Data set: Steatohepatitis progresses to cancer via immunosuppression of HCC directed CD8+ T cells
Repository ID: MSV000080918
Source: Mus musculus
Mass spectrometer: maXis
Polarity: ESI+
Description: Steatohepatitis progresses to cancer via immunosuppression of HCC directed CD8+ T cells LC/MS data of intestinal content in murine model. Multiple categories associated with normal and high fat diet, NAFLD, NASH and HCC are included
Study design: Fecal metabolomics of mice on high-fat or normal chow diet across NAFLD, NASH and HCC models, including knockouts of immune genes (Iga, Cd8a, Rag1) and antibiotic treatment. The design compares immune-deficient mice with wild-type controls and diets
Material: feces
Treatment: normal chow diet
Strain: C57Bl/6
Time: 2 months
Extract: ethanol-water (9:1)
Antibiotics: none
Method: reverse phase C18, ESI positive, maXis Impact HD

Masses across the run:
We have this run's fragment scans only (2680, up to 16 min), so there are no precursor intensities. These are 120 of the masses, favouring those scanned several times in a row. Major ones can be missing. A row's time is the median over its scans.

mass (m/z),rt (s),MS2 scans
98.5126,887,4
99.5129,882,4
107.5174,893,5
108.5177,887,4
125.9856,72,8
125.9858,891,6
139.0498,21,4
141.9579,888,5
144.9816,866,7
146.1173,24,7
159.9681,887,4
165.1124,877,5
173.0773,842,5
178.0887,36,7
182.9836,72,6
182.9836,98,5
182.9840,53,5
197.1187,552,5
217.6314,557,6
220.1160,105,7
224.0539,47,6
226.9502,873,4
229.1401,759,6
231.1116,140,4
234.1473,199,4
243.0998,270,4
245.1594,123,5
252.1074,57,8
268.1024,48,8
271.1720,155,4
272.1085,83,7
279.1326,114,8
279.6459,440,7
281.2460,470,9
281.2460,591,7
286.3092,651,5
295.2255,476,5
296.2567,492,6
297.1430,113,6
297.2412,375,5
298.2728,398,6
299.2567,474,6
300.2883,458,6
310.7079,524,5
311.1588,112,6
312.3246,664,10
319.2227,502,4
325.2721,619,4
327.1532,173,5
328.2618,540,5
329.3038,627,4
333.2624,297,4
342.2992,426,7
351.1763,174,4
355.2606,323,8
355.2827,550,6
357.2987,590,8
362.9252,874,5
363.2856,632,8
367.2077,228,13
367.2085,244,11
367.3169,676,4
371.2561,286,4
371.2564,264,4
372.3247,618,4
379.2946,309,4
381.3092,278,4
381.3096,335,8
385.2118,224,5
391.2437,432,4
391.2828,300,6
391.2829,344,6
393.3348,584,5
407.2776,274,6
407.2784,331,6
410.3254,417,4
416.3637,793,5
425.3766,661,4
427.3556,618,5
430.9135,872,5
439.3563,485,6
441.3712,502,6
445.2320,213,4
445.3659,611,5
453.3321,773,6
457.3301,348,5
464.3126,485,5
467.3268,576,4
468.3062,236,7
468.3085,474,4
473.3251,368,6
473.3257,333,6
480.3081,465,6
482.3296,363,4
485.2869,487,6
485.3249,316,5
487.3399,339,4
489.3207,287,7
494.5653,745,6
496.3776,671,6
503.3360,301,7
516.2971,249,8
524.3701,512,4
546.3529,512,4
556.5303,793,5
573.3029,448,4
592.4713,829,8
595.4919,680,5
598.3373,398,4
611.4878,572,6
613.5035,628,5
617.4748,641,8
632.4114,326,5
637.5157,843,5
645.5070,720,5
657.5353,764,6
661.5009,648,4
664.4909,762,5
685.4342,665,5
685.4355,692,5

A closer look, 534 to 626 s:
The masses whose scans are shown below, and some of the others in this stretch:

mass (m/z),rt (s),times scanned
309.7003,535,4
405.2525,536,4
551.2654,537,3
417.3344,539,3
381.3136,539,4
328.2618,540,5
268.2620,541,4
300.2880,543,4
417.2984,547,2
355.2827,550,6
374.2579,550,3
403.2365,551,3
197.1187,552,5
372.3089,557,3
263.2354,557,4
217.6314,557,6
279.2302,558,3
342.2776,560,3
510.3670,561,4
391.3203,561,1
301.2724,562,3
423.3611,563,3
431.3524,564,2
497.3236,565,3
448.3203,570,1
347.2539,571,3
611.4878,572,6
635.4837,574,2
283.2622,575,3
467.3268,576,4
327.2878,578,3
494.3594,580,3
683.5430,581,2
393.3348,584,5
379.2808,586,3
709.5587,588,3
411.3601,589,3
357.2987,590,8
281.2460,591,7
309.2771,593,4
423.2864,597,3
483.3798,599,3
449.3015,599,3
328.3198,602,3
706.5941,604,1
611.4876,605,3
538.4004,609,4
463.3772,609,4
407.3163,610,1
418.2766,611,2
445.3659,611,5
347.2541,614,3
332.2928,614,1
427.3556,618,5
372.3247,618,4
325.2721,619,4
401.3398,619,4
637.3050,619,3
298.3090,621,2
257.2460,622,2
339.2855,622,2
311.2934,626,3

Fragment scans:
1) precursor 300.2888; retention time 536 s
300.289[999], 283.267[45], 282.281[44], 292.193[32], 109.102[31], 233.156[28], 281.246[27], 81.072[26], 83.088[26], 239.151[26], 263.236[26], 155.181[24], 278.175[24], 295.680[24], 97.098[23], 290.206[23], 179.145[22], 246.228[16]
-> Best ion formula, uncertain: C18H38NO2+.

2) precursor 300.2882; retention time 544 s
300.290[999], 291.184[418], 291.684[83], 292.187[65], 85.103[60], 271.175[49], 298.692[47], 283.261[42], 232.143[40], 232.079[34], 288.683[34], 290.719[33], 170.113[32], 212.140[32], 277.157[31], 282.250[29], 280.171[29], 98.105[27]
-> Best ion formula, uncertain: C18H38NO2+.

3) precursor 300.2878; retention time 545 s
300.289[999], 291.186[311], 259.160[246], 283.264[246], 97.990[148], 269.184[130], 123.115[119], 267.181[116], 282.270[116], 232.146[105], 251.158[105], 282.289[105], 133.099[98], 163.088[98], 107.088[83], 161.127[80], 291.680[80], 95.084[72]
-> Ion C18H38NO2+, likely [M+H]+ of C18H37NO2; structure open.

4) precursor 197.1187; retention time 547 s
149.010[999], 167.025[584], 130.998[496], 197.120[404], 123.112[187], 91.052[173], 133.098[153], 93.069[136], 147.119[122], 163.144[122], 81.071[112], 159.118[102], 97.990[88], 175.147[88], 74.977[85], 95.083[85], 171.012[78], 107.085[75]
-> Fragments with one fitting formula: 81.071 C6H9+.

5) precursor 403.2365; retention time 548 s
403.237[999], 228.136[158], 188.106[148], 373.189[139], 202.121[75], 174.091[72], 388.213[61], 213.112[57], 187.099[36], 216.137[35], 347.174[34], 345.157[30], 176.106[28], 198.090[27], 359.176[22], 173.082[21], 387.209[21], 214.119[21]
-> Best ion formula, uncertain: C26H31N2O2+. A better scan would help confirm this.
Fragment ions:
  174.091: C11H12NO+
  176.106: C11H14NO+
  188.106: C12H14NO+
  198.090: C13H12NO+
  202.121: C13H16NO+
  216.137: C14H18NO+
  228.136: C15H18NO+
  345.157: C22H21N2O2+ (loss of C4H10)
  347.174: C22H23N2O2+ (loss of C4H8)
  359.176: C23H23N2O2+ (loss of C3H8)
  373.189: C24H25N2O2+ (loss of C2H6)
  403.237: precursor

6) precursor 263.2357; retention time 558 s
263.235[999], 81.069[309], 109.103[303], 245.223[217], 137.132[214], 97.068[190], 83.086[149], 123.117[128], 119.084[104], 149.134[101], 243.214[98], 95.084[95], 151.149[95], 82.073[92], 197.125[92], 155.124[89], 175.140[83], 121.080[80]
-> Ion formula C18H31O+; adduct and structure open. May be an in-source fragment.
Fragment ions:
  81.069: C6H9+
  83.086: C6H11+
  95.084: C7H11+
  119.084: C9H11+
  123.117: C9H15+
  137.132: C10H17+
  151.149: C11H19+
  245.223: C18H29+ (loss of H2O)
  263.235: precursor

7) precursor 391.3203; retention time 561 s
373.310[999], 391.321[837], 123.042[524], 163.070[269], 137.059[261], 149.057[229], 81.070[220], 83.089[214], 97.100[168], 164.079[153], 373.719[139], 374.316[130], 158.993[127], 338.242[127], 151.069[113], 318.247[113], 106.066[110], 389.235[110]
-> Best ion formula, uncertain: C25H43O3+.
Fragment ions:
  81.070: C6H9+
  97.100: C7H13+
  123.042: C7H7O2+
  137.059: C8H9O2+
  373.310: C25H41O2+ (loss of H2O)
  391.321: precursor

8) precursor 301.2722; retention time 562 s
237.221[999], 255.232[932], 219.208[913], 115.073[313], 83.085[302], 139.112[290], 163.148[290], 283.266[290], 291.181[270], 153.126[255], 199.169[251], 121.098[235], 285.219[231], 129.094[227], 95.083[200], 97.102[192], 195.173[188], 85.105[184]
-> Ion C18H37O3+, likely [M+H]+ of C18H36O3; structure open.
Chance of each structure for C18H36O3 [M+H]+:
  ethyl 10-hydroxyhexadecanoate, CCCCCCC(O)CCCCCCCCC(=O)OCC: 6%
  ethyl 11-hydroxyhexadecanoate, CCCCCC(O)CCCCCCCCCC(=O)OCC: 5%
  ethyl 16-hydroxyhexadecanoate, CCOC(=O)CCCCCCCCCCCCCCCO: 4%
  something else: 85%
Fragment ions:
  83.085: C6H11+
  97.102: C7H13+
  115.073: C6H11O2+
  139.112: C9H15O+
  153.126: C10H17O+
  163.148: C12H19+
  199.169: C12H23O2+
  219.208: C16H27+
  237.221: C16H29O+
  255.232: C16H31O2+ (loss of C2H6O)

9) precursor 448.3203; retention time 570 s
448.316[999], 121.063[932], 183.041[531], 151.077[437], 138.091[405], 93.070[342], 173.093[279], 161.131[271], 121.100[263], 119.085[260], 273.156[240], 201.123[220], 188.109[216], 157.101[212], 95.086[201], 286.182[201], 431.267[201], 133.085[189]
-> Fragments with one fitting formula: 119.085 C9H11+, 95.086 C7H11+, 93.070 C7H9+.

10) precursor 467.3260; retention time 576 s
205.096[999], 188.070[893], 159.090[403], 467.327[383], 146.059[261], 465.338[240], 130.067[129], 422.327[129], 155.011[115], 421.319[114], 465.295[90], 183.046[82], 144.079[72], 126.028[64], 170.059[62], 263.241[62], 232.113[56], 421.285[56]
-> Tentative: FA 18:2 amide of tryptophan (C29H42N2O3, [M+H]+). The chain is known only by its carbons and double bonds.
Fragment ions:
  144.079: C10H10N+
  146.059: C9H8NO+
  159.090: C10H11N2+
  170.059: C11H8NO+
  188.070: C11H10NO2+
  205.096: C11H13N2O2+
  421.319: C28H41N2O+ (loss of CH2O2)
  467.327: precursor

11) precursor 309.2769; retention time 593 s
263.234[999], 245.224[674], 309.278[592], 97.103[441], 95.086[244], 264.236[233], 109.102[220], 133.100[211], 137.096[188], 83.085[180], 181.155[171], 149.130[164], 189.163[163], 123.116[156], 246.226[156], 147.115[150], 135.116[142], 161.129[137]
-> Ion C20H37O2+, likely [M+H]+ of C20H36O2; structure open.
Fragment ions:
  83.085: C6H11+
  95.086: C7H11+
  109.102: C8H13+
  123.116: C9H15+
  133.100: C10H13+
  135.116: C10H15+
  137.096: C9H13O+
  147.115: C11H15+
  149.130: C11H17+
  245.224: C18H29+
  263.234: C18H31O+ (loss of C2H6O)
  309.278: precursor

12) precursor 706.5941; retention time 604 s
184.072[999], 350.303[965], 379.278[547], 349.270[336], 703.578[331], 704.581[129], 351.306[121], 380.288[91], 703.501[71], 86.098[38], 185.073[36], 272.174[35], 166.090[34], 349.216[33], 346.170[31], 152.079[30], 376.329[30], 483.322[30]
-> Best ion formula, uncertain: C39H82N2O6P+. The selected precursor is its M+1 isotope peak.

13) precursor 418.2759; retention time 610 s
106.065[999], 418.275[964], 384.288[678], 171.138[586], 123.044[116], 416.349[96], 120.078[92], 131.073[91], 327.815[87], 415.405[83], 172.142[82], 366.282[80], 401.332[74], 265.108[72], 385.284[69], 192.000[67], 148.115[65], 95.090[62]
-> Tentative formulas, best first: C25H40NO2S+, score 0.14. Neutral losses: H2S to 384.288.

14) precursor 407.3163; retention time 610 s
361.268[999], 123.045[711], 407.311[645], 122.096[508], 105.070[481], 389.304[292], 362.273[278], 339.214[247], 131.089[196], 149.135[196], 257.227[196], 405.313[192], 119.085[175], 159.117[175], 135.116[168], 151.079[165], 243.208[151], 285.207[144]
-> Best ion formula, uncertain: C25H43O4+. A better scan would help confirm this.
Fragment ions:
  105.070: C8H9+
  119.085: C9H11+
  123.045: C7H7O2+
  135.116: C10H15+
  159.117: C12H15+
  243.208: C18H27+
  257.227: C19H29+
  285.207: C16H29O4+
  361.268: C23H37O3+ (loss of C2H6O)
  389.304: C25H41O3+ (loss of H2O)
  407.311: precursor

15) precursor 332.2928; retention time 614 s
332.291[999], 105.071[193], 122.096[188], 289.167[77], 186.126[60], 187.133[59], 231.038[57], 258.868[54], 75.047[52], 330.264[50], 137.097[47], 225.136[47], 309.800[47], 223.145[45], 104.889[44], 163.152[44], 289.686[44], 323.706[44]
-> Best ion formula, uncertain: C22H38NO+.

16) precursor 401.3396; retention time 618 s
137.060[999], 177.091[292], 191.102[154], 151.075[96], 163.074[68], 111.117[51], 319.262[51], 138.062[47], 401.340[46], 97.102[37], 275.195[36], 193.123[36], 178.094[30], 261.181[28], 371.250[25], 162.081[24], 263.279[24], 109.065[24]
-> Ion formula C27H45O2+; adduct and structure open. Likely class: Prenol lipids.
Fragment ions:
  111.117: C8H15+
  137.060: C8H9O2+
  151.075: C9H11O2+
  163.074: C10H11O2+
  177.091: C11H13O2+
  319.262: C21H35O2+ (loss of C6H10)
  401.340: precursor

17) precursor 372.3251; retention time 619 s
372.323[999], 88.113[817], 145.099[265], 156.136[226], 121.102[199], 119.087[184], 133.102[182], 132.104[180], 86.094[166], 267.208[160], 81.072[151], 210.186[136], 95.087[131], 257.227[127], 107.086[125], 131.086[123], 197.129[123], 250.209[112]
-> Tentatively amylamine-C20:5, CCC=CCC=CCC=CCC=CCC=CCCCC(=O)NCCCCC or a related isomer (C25H41NO, [M+H]+).
Chance of each structure for C25H41NO [M+H]+:
  amylamine-C20:5, CCC=CCC=CCC=CCC=CCC=CCCCC(=O)NCCCCC: 22%
  something else: 78%
Fragment ions:
  86.094: C5H12N+
  88.113: C5H14N+
  107.086: C8H11+
  119.087: C9H11+
  121.102: C9H13+
  131.086: C10H11+
  145.099: C11H13+
  156.136: C9H18NO+
  210.186: C13H24NO+
  257.227: C19H29+
  372.323: precursor

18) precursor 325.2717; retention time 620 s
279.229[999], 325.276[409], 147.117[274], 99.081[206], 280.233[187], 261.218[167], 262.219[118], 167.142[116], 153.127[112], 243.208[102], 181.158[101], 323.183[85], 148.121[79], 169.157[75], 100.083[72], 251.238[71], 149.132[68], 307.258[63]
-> Ion formula C20H37O3+; adduct and structure open. Likely class: Fatty Acyls.
Fragment ions:
  99.081: C6H11O+
  147.117: C11H15+
  149.132: C11H17+
  153.127: C10H17O+
  167.142: C11H19O+
  169.157: C11H21O+
  181.158: C12H21O+
  243.208: C18H27+
  251.238: C17H31O+ (loss of C3H6O2)
  261.218: C18H29O+
  279.229: C18H31O2+ (loss of C2H6O)
  325.276: precursor

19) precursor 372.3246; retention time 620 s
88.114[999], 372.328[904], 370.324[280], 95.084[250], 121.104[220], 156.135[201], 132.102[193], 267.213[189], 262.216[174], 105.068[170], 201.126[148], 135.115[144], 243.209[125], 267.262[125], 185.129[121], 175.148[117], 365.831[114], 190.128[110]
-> Best ion formula, uncertain: C25H42NO+. A better scan would help confirm this. Much of the strong signal is not assigned to this ion.

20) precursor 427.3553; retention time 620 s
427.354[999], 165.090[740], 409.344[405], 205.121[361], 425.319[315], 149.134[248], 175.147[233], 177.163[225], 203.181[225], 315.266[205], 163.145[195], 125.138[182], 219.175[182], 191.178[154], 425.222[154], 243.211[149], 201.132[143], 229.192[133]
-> Best ion formula, uncertain: C29H47O2+.
Fragment ions:
  165.090: C10H13O2+
  175.147: C13H19+
  177.163: C13H21+
  191.178: C14H23+
  205.121: C13H17O2+
  219.175: C15H23O+
  229.192: C17H25+
  243.211: C18H27+
  315.266: C22H35O+
  409.344: C29H45O+ (loss of H2O)
  427.354: precursor

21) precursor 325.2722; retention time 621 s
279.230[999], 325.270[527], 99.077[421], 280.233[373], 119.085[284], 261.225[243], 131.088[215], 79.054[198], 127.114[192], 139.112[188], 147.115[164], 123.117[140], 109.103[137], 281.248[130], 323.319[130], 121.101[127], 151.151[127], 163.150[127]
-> Best ion formula, uncertain: C20H37O3+.

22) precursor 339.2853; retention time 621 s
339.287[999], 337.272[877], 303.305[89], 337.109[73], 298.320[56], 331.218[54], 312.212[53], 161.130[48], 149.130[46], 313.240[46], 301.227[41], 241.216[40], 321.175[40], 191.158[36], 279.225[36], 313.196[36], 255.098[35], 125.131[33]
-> Ion formula C21H39O3+; adduct and structure open. A better scan would help confirm this.

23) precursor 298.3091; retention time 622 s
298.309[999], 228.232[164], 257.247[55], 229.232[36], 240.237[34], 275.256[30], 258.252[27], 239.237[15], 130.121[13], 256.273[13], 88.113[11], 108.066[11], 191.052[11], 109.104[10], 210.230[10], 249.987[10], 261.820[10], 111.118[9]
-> Tentatively amylamine-C14:0, CCCCCCCCCCCCCC(=O)NCCCCC or a related isomer (C19H39NO, [M+H]+).

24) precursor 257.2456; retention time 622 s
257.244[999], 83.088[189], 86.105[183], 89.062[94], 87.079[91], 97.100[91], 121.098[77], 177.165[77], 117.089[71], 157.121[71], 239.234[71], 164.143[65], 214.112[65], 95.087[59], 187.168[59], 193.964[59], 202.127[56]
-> Best ion formula, uncertain: C16H33O2+.

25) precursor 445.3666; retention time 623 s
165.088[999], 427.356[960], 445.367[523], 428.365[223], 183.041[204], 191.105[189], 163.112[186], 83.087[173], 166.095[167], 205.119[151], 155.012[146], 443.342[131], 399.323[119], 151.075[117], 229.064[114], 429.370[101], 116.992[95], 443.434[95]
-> Ion C29H49O3+, likely [M+H]+ of C29H48O3; structure open.
Fragment ions:
  83.087: C6H11+
  151.075: C9H11O2+
  163.112: C11H15O+
  165.088: C10H13O2+
  191.105: C12H15O2+
  399.323: C27H43O2+ (loss of C2H6O)
  427.356: C29H47O2+ (loss of H2O)
  445.367: precursor

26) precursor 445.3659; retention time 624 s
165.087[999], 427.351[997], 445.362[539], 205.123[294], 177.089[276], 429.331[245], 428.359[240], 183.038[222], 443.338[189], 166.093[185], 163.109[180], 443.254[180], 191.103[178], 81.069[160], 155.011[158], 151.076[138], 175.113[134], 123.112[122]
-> Best ion formula, uncertain: C29H49O3+.

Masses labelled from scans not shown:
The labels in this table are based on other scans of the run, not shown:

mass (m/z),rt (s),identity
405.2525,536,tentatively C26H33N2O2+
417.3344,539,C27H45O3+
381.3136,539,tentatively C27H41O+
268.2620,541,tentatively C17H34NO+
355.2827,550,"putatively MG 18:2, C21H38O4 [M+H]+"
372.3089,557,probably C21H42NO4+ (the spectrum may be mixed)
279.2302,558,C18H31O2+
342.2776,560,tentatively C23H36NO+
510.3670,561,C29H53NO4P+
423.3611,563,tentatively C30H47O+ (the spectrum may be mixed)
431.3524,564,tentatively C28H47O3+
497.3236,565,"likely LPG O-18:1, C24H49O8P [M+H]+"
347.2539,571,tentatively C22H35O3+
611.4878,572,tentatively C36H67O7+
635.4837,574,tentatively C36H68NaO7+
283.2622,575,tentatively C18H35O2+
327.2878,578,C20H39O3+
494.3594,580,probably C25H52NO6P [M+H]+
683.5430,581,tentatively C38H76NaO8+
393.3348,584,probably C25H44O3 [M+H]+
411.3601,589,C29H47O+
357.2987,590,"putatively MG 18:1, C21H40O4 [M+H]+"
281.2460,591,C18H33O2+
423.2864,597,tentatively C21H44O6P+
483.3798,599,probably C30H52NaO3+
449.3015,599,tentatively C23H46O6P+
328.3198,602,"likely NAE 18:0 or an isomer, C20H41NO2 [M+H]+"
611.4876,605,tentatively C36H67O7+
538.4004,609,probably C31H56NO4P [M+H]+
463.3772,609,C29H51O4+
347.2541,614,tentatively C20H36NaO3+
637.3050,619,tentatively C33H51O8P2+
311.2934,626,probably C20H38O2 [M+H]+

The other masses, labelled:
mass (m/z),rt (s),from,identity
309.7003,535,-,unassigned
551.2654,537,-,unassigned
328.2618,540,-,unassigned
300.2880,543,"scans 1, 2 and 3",probably C18H37NO2 [M+H]+
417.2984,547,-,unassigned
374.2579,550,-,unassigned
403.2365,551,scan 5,tentatively C26H31N2O2+
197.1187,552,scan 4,unassigned
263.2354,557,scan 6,C18H31O+
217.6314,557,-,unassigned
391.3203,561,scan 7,tentatively C25H43O3+
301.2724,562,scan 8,probably C18H36O3 [M+H]+
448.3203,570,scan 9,unassigned
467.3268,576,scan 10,"tentatively FA 18:2 amide of tryptophan or an isomer, C29H42N2O3 [M+H]+"
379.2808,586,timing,probably [M+Na]+ of the molecule that gives 357.2987 (putatively MG 18:1)
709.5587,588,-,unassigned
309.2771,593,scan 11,probably C20H36O2 [M+H]+
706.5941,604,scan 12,perhaps an isotope peak of C39H82N2O6P+
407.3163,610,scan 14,tentatively C25H43O4+
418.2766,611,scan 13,unassigned
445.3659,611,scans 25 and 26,probably C29H48O3 [M+H]+
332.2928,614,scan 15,tentatively C22H38NO+
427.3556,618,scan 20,tentatively C29H47O2+
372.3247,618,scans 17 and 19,"tentatively amylamine-C20:5 or an isomer, C25H41NO [M+H]+"
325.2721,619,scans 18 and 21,C20H37O3+
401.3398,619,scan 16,C27H45O2+
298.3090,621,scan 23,"tentatively amylamine-C14:0 or an isomer, C19H39NO [M+H]+"
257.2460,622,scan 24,tentatively C16H33O2+
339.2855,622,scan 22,probably C21H39O3+

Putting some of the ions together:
- At 590 s, 2 masses probably come from one molecule, putatively MG 18:1 (C21H40O4): 357.2987 [M+H]+ and 379.2808 [M+Na]+.